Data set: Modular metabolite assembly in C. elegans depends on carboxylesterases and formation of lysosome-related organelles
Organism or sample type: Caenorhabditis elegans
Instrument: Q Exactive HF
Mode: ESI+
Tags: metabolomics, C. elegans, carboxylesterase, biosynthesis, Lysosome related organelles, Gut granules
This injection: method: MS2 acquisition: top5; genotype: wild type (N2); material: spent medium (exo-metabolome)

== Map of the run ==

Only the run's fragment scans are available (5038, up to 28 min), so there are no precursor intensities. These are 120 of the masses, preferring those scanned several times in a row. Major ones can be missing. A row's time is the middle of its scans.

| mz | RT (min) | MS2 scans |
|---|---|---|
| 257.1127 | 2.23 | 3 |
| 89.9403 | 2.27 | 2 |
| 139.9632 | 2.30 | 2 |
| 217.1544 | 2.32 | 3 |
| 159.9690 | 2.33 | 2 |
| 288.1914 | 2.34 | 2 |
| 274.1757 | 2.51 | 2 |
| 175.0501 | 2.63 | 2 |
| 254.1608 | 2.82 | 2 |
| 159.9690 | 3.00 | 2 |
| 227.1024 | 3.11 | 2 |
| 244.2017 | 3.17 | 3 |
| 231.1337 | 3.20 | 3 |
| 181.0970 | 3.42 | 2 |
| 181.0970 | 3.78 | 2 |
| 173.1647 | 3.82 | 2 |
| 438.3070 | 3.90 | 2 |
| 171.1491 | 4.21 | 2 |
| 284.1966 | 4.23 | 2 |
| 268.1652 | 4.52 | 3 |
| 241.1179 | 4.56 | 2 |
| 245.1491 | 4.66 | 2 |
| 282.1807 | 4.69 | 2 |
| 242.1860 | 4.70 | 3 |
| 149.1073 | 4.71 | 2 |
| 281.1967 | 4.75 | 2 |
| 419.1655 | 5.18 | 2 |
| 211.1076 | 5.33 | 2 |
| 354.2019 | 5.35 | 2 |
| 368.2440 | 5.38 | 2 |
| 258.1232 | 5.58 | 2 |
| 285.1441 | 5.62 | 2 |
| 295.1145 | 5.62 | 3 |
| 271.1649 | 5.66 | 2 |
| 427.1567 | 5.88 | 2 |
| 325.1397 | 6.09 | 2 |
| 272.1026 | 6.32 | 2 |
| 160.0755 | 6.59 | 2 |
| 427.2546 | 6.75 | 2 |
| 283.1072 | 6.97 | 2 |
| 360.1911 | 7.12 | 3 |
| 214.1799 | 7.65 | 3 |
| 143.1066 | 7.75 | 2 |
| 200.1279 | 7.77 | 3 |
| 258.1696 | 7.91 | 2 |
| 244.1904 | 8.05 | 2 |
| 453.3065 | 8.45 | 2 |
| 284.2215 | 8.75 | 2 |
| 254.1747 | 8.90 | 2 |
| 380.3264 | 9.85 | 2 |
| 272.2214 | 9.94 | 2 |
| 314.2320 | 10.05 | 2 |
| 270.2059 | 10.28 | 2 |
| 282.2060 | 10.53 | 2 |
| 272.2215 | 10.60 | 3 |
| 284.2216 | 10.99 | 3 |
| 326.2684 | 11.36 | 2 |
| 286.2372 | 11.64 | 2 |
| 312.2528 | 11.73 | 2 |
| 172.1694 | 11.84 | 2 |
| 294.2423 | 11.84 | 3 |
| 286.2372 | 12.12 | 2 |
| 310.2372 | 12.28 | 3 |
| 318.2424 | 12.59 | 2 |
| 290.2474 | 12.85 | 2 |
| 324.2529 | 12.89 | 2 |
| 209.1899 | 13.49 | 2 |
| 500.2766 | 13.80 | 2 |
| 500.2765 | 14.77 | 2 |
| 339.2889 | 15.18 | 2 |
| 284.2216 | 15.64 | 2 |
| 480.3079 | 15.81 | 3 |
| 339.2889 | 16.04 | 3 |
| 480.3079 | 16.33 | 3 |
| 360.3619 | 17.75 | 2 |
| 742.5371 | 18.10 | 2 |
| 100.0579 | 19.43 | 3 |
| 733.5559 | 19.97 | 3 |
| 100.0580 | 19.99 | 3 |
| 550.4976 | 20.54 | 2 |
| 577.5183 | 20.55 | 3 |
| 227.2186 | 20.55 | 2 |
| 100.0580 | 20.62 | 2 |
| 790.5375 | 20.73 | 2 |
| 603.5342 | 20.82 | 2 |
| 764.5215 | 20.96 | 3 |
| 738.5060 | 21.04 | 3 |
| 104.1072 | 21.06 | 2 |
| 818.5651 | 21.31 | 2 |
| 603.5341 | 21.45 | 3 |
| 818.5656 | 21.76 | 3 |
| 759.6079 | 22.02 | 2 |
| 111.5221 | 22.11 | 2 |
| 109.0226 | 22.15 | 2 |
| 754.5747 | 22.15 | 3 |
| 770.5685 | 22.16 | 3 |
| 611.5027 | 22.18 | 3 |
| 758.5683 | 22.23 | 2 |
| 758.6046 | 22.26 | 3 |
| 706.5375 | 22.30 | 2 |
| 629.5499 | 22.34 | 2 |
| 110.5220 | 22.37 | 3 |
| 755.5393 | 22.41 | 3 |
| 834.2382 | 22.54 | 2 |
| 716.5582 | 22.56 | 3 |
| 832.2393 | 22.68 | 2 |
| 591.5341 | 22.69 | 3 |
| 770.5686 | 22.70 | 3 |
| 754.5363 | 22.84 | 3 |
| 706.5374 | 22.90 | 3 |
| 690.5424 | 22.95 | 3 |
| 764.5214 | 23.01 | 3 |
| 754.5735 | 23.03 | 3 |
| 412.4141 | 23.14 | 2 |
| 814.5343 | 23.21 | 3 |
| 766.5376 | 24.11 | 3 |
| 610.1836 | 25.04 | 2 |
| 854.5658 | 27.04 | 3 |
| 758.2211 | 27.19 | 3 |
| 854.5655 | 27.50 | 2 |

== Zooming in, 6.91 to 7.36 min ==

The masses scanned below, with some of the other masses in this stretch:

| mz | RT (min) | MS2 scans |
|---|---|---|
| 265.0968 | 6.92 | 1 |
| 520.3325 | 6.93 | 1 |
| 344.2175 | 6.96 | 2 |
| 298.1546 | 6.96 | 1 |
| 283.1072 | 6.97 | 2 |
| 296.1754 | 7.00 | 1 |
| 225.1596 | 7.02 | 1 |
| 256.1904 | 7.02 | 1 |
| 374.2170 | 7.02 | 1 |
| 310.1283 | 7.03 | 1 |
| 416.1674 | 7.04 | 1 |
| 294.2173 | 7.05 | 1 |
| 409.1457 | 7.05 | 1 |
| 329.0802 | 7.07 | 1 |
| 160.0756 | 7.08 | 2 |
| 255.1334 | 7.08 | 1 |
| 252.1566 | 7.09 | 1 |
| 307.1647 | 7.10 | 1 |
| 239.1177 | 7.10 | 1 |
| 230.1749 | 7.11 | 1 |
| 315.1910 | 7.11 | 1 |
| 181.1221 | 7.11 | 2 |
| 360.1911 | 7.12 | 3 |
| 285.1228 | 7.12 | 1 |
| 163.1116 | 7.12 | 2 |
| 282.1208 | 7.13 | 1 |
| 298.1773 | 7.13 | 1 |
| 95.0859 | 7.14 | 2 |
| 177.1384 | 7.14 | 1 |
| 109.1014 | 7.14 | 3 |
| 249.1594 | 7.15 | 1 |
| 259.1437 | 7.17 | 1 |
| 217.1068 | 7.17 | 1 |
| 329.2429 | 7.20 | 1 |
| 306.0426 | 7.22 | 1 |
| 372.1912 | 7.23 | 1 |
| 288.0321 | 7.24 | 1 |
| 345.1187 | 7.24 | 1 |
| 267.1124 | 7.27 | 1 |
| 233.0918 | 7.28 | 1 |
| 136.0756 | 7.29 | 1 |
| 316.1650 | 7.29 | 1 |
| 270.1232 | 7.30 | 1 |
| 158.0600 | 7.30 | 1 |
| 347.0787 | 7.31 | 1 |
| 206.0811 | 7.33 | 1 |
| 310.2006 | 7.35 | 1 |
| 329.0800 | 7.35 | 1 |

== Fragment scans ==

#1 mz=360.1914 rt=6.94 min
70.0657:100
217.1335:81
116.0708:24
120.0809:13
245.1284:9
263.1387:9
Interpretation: [M+H]+ of C19H25N3O4; a weak lead is Pro-Phe-Pro, O=C(NC(Cc1ccccc1)C(=O)N1CCCC1C(=O)O)C1CCCN1 or something close to it. Estimated probability 0.54. Likely class: Polypeptides.
Peak formulas, by exact mass: 70.0657 C4H8N+; 116.0708 C5H10NO2+; 120.0809 C8H10N+; 217.1335 C13H17N2O+; 245.1284 C14H17N2O2+

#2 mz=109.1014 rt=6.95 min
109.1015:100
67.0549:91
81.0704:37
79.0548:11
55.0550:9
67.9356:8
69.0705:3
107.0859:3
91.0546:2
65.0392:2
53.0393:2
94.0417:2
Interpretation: The ion is C8H13+. Estimated probability 1.00.
Peak formulas, by exact mass: 55.0550 C4H7+ (loss of C4H6); 67.0549 C5H7+ (loss of C3H6); 79.0548 C6H7+ (loss of C2H6); 81.0704 C6H9+ (loss of C2H4); 109.1015 C8H13+ (precursor)

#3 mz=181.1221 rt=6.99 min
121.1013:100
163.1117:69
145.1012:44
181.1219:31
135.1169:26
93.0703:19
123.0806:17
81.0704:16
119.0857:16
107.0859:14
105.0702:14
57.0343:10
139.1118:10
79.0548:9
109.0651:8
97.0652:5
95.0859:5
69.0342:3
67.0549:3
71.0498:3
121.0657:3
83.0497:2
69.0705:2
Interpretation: Formula C11H16O2, ion [M+H]+. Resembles Dihydroactinidiolide (CC1(C)CCCC2(C)OC(=O)C=C12) but not peak for peak; possibly an isomer. (Benzofurans).
Peak formulas, by exact mass: 67.0549 C5H7+; 69.0342 C4H5O+; 69.0705 C5H9+; 79.0548 C6H7+; 81.0704 C6H9+; 93.0703 C7H9+ (loss of C4H8O2); 95.0859 C7H11+ (loss of C4H6O2); 97.0652 C6H9O+ (loss of C5H8O); 105.0702 C8H9+ (loss of C3H8O2); 107.0859 C8H11+ (loss of C3H6O2); 119.0857 C9H11+ (loss of C2H6O2); 121.0657 C8H9O+ (loss of C3H8O); 121.1013 C9H13+ (loss of C2H4O2); 123.0806 C8H11O+ (loss of C3H6O); 135.1169 C10H15+ (loss of CH2O2); 145.1012 C11H13+ (loss of 2 H2O); 163.1117 C11H15O+ (loss of H2O); 181.1219 C11H17O2+ (precursor)

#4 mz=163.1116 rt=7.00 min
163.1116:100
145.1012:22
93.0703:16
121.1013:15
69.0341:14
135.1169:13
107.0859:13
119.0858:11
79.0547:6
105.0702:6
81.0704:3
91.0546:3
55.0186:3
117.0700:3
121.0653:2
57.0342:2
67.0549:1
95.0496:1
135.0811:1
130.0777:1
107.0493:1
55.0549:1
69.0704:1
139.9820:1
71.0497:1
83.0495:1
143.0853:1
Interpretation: Appears at about the same time as scan 3, and together they fit one molecule, C11H16O2, as [M+H]+ there and [M+H-H2O]+ here. That would make the ion C11H15O+.
Peak formulas, by exact mass: 55.0186 C3H3O+; 55.0549 C4H7+; 57.0342 C3H5O+; 67.0549 C5H7+ (loss of C6H8O); 69.0341 C4H5O+ (loss of C7H10); 69.0704 C5H9+ (loss of C6H6O); 79.0547 C6H7+ (loss of C5H8O); 81.0704 C6H9+ (loss of C5H6O); 83.0495 C5H7O+ (loss of C6H8); 91.0546 C7H7+ (loss of C4H8O); 93.0703 C7H9+ (loss of C4H6O); 95.0496 C6H7O+ (loss of C5H8); 105.0702 C8H9+ (loss of C3H6O); 107.0493 C7H7O+ (loss of C4H8); 107.0859 C8H11+ (loss of C3H4O); 117.0700 C9H9+ (loss of C2H6O); 119.0858 C9H11+ (loss of C2H4O); 121.0653 C8H9O+ (loss of C3H6); 121.1013 C9H13+ (loss of C2H2O); 135.0811 C9H11O+ (loss of C2H4); 135.1169 C10H15+ (loss of CO); 145.1012 C11H13+ (loss of H2O); 163.1116 C11H15O+ (precursor)

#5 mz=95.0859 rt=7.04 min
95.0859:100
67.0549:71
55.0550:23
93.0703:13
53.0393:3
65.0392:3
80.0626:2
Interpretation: The ion is C7H11+. Estimated probability 1.00.
Chance of each structure for C7H12O [M+H-H2O]+: 2E,4Z-Heptadien-1-ol, CCC=CC=CCO (0.13); not listed (0.87)
Peak formulas, by exact mass: 53.0393 C4H5+ (loss of C3H6); 55.0550 C4H7+ (loss of C3H4); 65.0392 C5H5+ (loss of C2H6); 67.0549 C5H7+ (loss of C2H4); 95.0859 C7H11+ (precursor)

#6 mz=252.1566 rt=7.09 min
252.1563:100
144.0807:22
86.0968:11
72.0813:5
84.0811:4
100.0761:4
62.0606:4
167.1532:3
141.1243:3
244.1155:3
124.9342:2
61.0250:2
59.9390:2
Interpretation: The ion is C12H23NNaO3+. This ion alone may not settle the call.

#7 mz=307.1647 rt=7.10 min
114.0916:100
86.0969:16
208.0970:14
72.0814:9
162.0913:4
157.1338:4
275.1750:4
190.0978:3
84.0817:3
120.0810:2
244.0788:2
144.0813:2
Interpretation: C16H23N2O4+; most likely C16H22N2O4 as [M+H]+. No structure assigned. Estimated probability 0.98. Likely class: Carboxylic acids and derivatives.
Chance of each structure for C16H22N2O4 [M+H]+: Acetyl-valyl-phenylalanine, CC(=O)NC(C(=O)NC(Cc1ccccc1)C(=O)O)C(C)C (0.07); acetyl-phenylalanylvaline, CC(=O)NC(Cc1ccccc1)C(=O)NC(C(=O)O)C(C)C (0.06); not listed (0.87)
Peak formulas, by exact mass: 72.0814 C4H10N+; 86.0969 C5H12N+; 114.0916 C6H12NO+; 162.0913 C10H12NO+; 208.0970 C11H14NO3+ (loss of C5H9NO)

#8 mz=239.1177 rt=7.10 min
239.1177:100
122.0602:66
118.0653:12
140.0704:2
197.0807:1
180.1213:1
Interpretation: The ion is C15H15N2O+. Estimated probability 0.94.
Peak formulas, by exact mass: 118.0653 C8H8N+; 122.0602 C7H8NO+; 239.1177 C15H15N2O+ (precursor)

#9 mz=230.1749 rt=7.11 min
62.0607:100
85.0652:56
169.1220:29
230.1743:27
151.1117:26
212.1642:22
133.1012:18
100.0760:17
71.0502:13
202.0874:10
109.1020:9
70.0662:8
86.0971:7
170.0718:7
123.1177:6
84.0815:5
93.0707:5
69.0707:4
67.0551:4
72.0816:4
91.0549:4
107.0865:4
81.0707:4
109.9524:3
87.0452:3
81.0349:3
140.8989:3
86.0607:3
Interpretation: C12H24NO3+; most likely C12H23NO3 as [M+H]+. No structure assigned. Estimated probability 0.84.
Peak formulas, by exact mass: 62.0607 C2H8NO+; 67.0551 C5H7+; 69.0707 C5H9+; 70.0662 C4H8N+; 71.0502 C4H7O+; 84.0815 C5H10N+; 85.0652 C5H9O+; 86.0971 C5H12N+; 93.0707 C7H9+; 100.0760 C5H10NO+; 109.1020 C8H13+; 123.1177 C9H15+; 133.1012 C10H13+; 151.1117 C10H15O+; 169.1220 C10H17O2+ (loss of C2H7NO); 212.1642 C12H22NO2+ (loss of H2O); 230.1743 C12H24NO3+ (precursor)

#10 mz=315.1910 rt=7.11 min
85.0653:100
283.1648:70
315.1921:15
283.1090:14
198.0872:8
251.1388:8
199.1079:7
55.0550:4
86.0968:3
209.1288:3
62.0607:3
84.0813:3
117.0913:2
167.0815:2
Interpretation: Precursor loses CH4O to 283.1648. By mass alone: 85.0653 C5H9O+.

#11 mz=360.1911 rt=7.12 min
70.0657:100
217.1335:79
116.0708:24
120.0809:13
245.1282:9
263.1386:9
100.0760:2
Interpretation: [M+H]+ of C19H25N3O4; a weak lead is Pro-Phe-Pro, O=C(NC(Cc1ccccc1)C(=O)N1CCCC1C(=O)O)C1CCCN1 or something close to it. Estimated probability 0.54. Likely class: Polypeptides.
Peak formulas, by exact mass: 70.0657 C4H8N+; 116.0708 C5H10NO2+; 120.0809 C8H10N+; 217.1335 C13H17N2O+

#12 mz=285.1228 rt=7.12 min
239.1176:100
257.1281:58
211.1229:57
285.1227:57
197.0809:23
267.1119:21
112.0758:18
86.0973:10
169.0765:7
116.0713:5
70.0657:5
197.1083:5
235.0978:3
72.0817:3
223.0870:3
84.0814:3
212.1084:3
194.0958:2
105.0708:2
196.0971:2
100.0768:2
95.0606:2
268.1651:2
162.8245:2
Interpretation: C16H17N2O3+; most likely C16H16N2O3 as [M+H]+. No structure assigned. Estimated probability 0.78.
Chance of each structure for C16H16N2O3 [M+H]+: Cc1ccc(CCC(=O)Nc2ccc(C(=O)O)nc2)cc1 (0.29); not listed (0.71)
Peak formulas, by exact mass: 70.0657 C4H8N+; 112.0758 C6H10NO+; 116.0713 C5H10NO2+; 169.0765 C11H9N2+; 197.1083 C13H13N2+ (loss of C3H4O3); 211.1229 C14H15N2+ (loss of C2H2O3); 239.1176 C15H15N2O+ (loss of CH2O2); 285.1227 C16H17N2O3+ (precursor)

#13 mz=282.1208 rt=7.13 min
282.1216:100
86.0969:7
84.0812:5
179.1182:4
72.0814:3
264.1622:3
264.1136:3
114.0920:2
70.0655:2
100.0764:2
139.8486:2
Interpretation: Formula candidates: C14H17N3NaO2+, score 0.11. By mass alone: 114.0920 C6H12NO+, 100.0764 C5H10NO+, 86.0969 C5H12N+, 84.0812 C5H10N+, 72.0814 C4H10N+, 70.0655 C4H8N+. Often a marker: 86.0969 (leucine or isoleucine immonium), 84.0812 (lysine or pipecolate immonium), 70.0655 (proline immonium); isomers are possible.

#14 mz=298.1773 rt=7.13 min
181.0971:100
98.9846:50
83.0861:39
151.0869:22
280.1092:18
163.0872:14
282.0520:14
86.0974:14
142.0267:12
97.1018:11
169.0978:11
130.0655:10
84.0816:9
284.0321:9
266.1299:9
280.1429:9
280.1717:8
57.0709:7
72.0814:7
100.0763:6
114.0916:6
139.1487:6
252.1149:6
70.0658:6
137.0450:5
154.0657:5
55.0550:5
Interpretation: By mass alone: 169.0978 C8H13N2O2+, 151.0869 C8H11N2O+, 139.1487 C10H19+, 130.0655 C9H8N+, 114.0916 C6H12NO+, 100.0763 C5H10NO+, 97.1018 C7H13+, 83.0861 C6H11+, 72.0814 C4H10N+, 70.0658 C4H8N+.

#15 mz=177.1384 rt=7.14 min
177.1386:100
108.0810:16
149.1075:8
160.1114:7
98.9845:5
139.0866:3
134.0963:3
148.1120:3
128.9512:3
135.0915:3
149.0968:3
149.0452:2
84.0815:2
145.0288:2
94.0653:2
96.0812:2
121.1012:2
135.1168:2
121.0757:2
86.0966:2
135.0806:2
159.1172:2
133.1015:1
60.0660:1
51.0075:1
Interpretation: C11H17N2+; most likely C11H16N2 as [M+H]+. No structure assigned. Estimated probability 0.92.
Chance of each structure for C11H16N2 [M+H]+: 5,7-bis(prop-2-enyl)-2,3-dihydro-1H-1,4-diazepine, C=CCC1=CC(CC=C)=NCCN1 (0.16); 1-(2,6-dimethyl-4-pyridinyl)but-3-en-1-amine, C=CCC(N)c1cc(C)nc(C)c1 (0.06); 2,3,4,4a,5,5a,8,8a-octahydro-1H-pyrrolo[3,4-g]quinoline, C1=NCC2C=C3NCCCC3CC12 (0.05); not listed (0.73)
Peak formulas, by exact mass: 84.0815 C5H10N+ (loss of C6H7N); 86.0966 C5H12N+ (loss of C6H5N); 94.0653 C6H8N+ (loss of C5H9N); 96.0812 C6H10N+ (loss of C5H7N); 108.0810 C7H10N+ (loss of C4H7N); 121.0757 C7H9N2+ (loss of C4H8); 121.1012 C9H13+ (loss of C2H4N2); 133.1015 C10H13+ (loss of CH4N2); 134.0963 C9H12N+ (loss of C2H5N); 135.0915 C8H11N2+ (loss of C3H6); 135.1168 C10H15+ (loss of CH2N2); 148.1120 C10H14N+ (loss of CH3N); 149.1075 C9H13N2+ (loss of C2H4); 177.1386 C11H17N2+ (precursor)

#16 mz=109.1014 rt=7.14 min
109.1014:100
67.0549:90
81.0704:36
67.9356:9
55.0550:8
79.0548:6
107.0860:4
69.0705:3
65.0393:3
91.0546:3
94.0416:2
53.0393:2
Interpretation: The ion is C8H13+. Possibly formed in the source. Estimated probability 1.00.
Peak formulas, by exact mass: 55.0550 C4H7+ (loss of C4H6); 67.0549 C5H7+ (loss of C3H6); 79.0548 C6H7+ (loss of C2H6); 81.0704 C6H9+ (loss of C2H4); 109.1014 C8H13+ (precursor)

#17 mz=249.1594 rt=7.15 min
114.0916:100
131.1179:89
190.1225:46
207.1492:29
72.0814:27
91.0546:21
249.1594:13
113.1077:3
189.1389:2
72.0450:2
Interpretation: The ion is C14H21N2O2+. Estimated probability 1.00. Likely class: Benzene and substituted derivatives.
Peak formulas, by exact mass: 72.0814 C4H10N+; 91.0546 C7H7+; 114.0916 C6H12NO+; 131.1179 C6H15N2O+; 190.1225 C12H16NO+ (loss of C2H5NO); 207.1492 C12H19N2O+ (loss of C2H2O); 249.1594 C14H21N2O2+ (precursor)

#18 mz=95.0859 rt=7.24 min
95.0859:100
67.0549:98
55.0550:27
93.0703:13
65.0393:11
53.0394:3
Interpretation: The ion is C7H11+. Estimated probability 1.00.
Chance of each structure for C7H12O [M+H-H2O]+: 2E,4Z-Heptadien-1-ol, CCC=CC=CCO (0.13); not listed (0.87)
Peak formulas, by exact mass: 55.0550 C4H7+ (loss of C3H4); 65.0393 C5H5+ (loss of C2H6); 67.0549 C5H7+ (loss of C2H4); 95.0859 C7H11+ (precursor)

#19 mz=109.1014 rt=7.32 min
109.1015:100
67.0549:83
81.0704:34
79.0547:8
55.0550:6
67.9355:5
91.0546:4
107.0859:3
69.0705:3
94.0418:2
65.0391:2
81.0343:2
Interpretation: The ion is C8H13+. Estimated probability 1.00.
Peak formulas, by exact mass: 55.0550 C4H7+ (loss of C4H6); 67.0549 C5H7+ (loss of C3H6); 79.0547 C6H7+ (loss of C2H6); 81.0704 C6H9+ (loss of C2H4); 109.1015 C8H13+ (precursor)

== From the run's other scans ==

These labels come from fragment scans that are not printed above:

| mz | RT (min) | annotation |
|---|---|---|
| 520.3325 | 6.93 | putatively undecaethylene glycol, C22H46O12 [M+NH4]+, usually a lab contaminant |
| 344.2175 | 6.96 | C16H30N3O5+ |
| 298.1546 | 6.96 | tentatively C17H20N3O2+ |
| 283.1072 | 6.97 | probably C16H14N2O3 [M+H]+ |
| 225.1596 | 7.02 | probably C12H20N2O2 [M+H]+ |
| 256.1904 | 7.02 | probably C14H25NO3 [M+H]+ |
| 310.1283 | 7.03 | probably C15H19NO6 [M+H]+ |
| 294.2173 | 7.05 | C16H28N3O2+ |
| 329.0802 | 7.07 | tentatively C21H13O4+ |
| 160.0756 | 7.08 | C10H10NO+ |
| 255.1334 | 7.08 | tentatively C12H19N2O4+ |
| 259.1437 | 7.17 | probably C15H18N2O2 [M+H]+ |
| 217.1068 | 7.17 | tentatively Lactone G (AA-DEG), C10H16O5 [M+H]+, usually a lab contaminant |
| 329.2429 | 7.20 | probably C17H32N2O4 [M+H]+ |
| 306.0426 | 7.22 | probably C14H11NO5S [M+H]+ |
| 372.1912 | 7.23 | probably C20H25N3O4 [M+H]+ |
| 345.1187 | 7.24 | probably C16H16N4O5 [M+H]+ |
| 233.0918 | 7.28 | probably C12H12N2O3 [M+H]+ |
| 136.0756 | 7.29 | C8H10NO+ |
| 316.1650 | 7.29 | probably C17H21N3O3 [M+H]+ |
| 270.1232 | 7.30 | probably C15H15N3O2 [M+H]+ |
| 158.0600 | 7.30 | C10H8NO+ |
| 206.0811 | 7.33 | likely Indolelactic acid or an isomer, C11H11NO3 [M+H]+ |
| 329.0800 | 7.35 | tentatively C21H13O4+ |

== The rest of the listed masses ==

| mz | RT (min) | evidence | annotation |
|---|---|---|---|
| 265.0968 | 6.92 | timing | probably [M+H-H2O]+ of the molecule that gives 283.1072 (C16H14N2O3) |
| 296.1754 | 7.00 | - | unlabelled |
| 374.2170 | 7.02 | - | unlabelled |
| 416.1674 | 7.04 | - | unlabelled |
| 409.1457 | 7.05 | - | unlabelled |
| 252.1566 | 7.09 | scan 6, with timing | probably [M+Na]+ of the molecule that gives 230.1749 (C12H23NO3) |
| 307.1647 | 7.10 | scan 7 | probably C16H22N2O4 [M+H]+ |
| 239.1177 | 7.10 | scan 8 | C15H15N2O+ |
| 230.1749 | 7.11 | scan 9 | probably C12H23NO3 [M+H]+ |
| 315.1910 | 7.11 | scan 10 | unlabelled |
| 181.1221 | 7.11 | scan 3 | tentatively Dihydroactinidiolide or an isomer, C11H16O2 [M+H]+ |
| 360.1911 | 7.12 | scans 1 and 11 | tentatively Pro-Phe-Pro or an isomer, C19H25N3O4 [M+H]+ |
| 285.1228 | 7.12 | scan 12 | probably C16H16N2O3 [M+H]+ |
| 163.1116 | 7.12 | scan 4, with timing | probably [M+H-H2O]+ of the molecule that gives 181.1221 (tentatively Dihydroactinidiolide or an isomer) |
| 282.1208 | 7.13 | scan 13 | unlabelled |
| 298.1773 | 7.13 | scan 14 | unlabelled |
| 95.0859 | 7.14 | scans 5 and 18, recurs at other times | C7H11+ (perhaps background, or a peak's tail) |
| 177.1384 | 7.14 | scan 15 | probably C11H16N2 [M+H]+ |
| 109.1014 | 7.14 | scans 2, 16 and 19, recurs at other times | C8H13+ (perhaps background, or a peak's tail) |
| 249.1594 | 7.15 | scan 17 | C14H21N2O2+ |
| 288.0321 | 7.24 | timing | probably [M+H-H2O]+ of the molecule that gives 306.0426 (C14H11NO5S) |
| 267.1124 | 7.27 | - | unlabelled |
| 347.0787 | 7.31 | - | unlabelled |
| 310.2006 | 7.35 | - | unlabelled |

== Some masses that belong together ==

- At 6.97 min, 2 masses probably come from one molecule, C16H14N2O3: 283.1072 [M+H]+ and 265.0968 [M+H-H2O]+.
- At 7.11 min, 2 masses probably come from one molecule, C12H23NO3: 230.1749 [M+H]+ and 252.1566 [M+Na]+.
- At 7.11 min, 2 masses probably come from one molecule, tentatively Dihydroactinidiolide or an isomer (C11H16O2): 181.1221 [M+H]+ and 163.1116 [M+H-H2O]+.
- At 7.22 min, 2 masses probably come from one molecule, C14H11NO5S: 306.0426 [M+H]+ and 288.0321 [M+H-H2O]+.